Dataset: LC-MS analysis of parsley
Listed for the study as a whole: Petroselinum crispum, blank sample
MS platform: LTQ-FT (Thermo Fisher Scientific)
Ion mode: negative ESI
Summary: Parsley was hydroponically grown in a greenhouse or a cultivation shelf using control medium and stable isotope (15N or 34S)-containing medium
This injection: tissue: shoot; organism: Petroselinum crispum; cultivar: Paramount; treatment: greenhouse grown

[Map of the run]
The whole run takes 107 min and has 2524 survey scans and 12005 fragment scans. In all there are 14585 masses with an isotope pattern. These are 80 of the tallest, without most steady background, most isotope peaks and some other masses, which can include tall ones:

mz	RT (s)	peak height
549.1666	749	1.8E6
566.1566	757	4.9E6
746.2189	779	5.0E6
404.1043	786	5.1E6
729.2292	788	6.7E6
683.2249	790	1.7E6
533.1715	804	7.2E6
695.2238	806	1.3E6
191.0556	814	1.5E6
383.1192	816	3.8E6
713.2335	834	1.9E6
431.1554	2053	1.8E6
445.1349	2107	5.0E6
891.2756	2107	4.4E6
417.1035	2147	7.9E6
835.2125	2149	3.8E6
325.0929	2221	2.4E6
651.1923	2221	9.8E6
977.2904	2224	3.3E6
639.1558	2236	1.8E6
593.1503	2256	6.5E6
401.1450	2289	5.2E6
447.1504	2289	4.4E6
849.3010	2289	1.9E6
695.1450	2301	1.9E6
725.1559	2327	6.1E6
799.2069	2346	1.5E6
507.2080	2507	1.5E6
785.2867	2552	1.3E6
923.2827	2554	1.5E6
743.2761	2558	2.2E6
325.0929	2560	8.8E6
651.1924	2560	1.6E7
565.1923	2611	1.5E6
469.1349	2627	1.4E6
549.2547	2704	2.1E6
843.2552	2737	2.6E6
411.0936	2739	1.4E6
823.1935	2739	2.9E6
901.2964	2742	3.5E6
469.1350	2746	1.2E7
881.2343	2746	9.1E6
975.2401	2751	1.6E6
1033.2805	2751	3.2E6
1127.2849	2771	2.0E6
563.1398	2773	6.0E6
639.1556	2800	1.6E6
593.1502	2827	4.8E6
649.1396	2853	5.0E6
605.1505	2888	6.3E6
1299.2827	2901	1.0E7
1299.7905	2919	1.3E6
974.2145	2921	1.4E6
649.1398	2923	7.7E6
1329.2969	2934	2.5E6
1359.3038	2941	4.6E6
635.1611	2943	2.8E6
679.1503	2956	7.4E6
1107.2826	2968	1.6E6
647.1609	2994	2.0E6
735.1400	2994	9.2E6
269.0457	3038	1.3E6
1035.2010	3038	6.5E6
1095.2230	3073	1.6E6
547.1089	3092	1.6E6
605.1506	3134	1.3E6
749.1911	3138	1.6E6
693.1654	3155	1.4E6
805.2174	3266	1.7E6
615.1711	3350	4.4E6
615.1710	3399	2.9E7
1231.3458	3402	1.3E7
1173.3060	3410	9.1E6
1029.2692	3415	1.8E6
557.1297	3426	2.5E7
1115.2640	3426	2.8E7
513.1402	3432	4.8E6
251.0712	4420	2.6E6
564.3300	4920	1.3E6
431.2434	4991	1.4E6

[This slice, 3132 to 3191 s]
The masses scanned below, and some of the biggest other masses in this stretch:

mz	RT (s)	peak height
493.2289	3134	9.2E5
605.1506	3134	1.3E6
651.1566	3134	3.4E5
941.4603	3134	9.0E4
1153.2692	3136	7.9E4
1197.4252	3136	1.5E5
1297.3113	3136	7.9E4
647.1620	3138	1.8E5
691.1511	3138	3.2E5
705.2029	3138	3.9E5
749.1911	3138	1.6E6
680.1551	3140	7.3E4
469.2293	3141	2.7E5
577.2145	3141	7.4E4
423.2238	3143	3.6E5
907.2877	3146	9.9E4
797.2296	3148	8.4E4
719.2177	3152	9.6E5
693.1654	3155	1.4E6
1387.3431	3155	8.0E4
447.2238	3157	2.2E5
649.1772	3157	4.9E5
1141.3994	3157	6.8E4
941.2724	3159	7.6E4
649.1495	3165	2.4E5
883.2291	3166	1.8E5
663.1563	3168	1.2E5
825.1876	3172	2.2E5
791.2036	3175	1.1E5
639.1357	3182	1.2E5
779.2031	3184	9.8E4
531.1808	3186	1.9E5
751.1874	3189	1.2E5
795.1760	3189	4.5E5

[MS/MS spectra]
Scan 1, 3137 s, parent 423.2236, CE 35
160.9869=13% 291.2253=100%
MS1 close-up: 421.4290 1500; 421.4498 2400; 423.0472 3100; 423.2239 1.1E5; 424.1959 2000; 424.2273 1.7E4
Composition C19H35O10-; not identified further. A better scan would help confirm this. Much of the strong signal is not assigned to this ion.

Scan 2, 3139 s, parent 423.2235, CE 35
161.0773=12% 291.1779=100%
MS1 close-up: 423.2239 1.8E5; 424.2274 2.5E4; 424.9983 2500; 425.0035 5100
Composition C19H35O10-; not identified further. A better scan would help confirm this. Much of the strong signal is not assigned to this ion.

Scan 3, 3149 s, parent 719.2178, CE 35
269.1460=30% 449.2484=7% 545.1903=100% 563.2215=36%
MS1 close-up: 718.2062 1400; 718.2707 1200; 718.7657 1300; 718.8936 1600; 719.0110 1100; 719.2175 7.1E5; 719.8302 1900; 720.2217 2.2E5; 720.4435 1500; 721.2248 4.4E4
Formula candidates: C28H40N4O16P-, score 0.19.

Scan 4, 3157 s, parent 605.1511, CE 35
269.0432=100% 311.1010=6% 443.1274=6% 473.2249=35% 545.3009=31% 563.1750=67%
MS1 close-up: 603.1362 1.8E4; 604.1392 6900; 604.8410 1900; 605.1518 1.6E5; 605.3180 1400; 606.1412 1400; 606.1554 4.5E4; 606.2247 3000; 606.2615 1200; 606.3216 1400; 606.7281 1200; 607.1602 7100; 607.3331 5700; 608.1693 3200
Best ion formula, uncertain: C28H29O15-. A better scan would help confirm this. Much of the strong signal is not assigned to this ion.

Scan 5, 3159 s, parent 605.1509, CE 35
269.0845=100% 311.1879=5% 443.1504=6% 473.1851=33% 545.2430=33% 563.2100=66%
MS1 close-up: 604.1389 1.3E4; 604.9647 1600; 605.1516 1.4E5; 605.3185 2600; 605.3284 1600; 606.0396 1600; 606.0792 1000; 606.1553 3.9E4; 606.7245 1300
Best ion formula, uncertain: C28H29O15-. A better scan would help confirm this.

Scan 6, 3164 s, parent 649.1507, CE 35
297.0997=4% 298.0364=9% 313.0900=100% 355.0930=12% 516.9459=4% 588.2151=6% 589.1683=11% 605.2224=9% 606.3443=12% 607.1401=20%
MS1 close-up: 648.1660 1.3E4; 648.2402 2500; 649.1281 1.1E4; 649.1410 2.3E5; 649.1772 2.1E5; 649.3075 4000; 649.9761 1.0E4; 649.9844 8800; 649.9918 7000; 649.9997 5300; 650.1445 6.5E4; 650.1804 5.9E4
Formula candidates: C28H29N2O16-, score 0.19. The spectrum may be mixed.

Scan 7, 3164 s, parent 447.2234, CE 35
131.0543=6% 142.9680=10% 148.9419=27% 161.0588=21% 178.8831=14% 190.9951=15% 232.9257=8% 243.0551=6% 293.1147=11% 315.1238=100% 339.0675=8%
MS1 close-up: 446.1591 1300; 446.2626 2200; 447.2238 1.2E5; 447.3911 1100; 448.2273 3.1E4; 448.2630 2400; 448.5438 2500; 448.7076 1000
Best ion formula, uncertain: C21H35O10-. A better scan would help confirm this. (p = 0.76).
Fragment ions:
  315.1238 = C18H19O5-
Possible structures for C21H36O10 [M-H]- (probability):
  CC1(C)C2CCC1(C)C(OC1OC(COC3OCC(O)(CO)C3O)C(O)C(O)C1O)C2, p=0.07
  CC1(C)C2CCC(COC3OC(COC4OCC(O)(CO)C4O)C(O)C(O)C3O)C1C2, p=0.06
  other, p=0.87

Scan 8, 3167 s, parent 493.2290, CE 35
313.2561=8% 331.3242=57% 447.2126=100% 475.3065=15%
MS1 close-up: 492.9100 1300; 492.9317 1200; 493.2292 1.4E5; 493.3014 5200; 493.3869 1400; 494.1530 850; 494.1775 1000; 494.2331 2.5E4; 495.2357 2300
Best ion formula, uncertain: C22H37O12-. A better scan would help confirm this. Much of the strong signal is not assigned to this ion.

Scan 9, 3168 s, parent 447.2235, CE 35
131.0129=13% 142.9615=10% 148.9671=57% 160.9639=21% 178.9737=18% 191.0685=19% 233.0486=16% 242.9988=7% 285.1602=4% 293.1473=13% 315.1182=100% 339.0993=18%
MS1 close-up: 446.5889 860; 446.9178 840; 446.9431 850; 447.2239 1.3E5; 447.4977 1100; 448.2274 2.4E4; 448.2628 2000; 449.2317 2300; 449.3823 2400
Best ion formula, uncertain: C21H35O10-. A better scan would help confirm this. Much of the strong signal is not assigned to this ion.

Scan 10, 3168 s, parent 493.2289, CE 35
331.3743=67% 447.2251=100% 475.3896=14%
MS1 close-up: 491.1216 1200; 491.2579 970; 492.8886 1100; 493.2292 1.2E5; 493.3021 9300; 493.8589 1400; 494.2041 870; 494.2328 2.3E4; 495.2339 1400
Best ion formula, uncertain: C22H37O12-. (p = 0.89).
Fragment ions:
  447.2251 = C21H35O10- loss of CH2O2

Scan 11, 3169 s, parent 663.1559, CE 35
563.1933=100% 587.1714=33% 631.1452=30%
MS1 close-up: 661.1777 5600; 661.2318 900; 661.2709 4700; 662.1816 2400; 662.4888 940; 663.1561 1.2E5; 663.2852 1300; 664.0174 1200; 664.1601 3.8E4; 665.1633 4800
Formula candidates: C38H26F3N2O4S-, score 0.27; C41H25F2N2O3S-, score 0.23.

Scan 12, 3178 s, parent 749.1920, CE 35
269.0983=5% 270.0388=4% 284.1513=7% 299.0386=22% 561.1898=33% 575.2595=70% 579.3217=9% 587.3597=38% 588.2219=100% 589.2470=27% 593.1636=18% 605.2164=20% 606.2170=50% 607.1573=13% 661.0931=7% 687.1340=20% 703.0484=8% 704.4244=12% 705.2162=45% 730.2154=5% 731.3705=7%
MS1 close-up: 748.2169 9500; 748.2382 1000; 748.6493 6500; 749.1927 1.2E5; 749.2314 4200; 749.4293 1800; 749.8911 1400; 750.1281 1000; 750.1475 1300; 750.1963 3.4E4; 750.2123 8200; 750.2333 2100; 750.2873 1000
Formula candidates: C25H42N4O18PS-, score 0.36.

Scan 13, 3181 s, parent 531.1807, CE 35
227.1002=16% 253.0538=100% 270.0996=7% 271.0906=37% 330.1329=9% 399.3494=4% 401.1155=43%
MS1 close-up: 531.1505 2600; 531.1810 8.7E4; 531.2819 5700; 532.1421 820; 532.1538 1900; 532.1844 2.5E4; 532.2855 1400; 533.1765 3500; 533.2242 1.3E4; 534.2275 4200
Formula candidates: C26H31N2O8S-, score 0.60. Top candidate: [M-H]- of C26H32N2O8S. Assuming C26H31N2O8S-: assigned ions: 401.1155 C23H17N2O5-, 330.1329 C22H20NS-, 271.0906 C15H15N2OS-, 270.0996 C12H16NO6-, 253.0538 C12H13O4S-.

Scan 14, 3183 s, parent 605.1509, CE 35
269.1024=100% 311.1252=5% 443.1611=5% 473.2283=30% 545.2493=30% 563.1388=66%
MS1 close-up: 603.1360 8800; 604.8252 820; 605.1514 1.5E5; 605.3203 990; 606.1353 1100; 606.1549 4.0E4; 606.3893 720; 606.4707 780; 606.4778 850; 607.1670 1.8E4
Best ion formula, uncertain: C28H29O15-. (p = 0.57).
Fragment ions:
  269.1024 = C13H17O6-
  563.1388 = C26H27O14- loss of C2H2O

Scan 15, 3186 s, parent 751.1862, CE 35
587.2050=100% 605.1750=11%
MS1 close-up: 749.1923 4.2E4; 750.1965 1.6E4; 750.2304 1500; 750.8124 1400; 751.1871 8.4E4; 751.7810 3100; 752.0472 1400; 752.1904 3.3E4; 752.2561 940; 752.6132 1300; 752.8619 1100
Composition C37H35O17-; not identified further. A better scan would help confirm this. Much of the strong signal is not assigned to this ion.

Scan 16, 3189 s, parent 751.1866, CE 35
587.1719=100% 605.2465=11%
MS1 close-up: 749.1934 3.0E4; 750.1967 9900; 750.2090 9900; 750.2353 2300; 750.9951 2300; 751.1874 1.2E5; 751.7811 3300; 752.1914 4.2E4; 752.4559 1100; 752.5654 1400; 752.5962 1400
Best ion formula, uncertain: C37H35O17-. A better scan would help confirm this. (p = 0.89).
Fragment ions:
  587.1719 = C36H27O8-

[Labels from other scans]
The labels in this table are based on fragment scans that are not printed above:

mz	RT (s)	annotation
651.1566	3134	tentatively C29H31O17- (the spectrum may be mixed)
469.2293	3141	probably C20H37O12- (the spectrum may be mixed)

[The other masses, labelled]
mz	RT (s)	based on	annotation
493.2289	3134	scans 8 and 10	tentatively C22H37O12- (the spectrum may be mixed)
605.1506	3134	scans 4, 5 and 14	tentatively C28H29O15- (the spectrum may be mixed)
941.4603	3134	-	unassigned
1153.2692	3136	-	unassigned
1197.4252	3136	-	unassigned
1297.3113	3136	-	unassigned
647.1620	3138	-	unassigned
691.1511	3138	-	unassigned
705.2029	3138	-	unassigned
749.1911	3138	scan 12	unassigned
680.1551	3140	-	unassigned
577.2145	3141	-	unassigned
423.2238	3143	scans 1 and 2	probably C19H35O10- (the spectrum may be mixed)
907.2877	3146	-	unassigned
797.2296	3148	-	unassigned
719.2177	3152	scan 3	unassigned
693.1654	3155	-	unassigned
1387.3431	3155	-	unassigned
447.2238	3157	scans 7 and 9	tentatively C21H35O10-
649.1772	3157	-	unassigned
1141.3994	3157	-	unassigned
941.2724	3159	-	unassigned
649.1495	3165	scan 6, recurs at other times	unassigned (perhaps background, or a peak's tail)
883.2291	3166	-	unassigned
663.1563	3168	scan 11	unassigned
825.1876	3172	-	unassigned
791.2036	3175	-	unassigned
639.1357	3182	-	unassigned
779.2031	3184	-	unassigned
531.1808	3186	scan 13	unassigned
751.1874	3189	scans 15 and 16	probably C37H35O17- (the spectrum may be mixed)
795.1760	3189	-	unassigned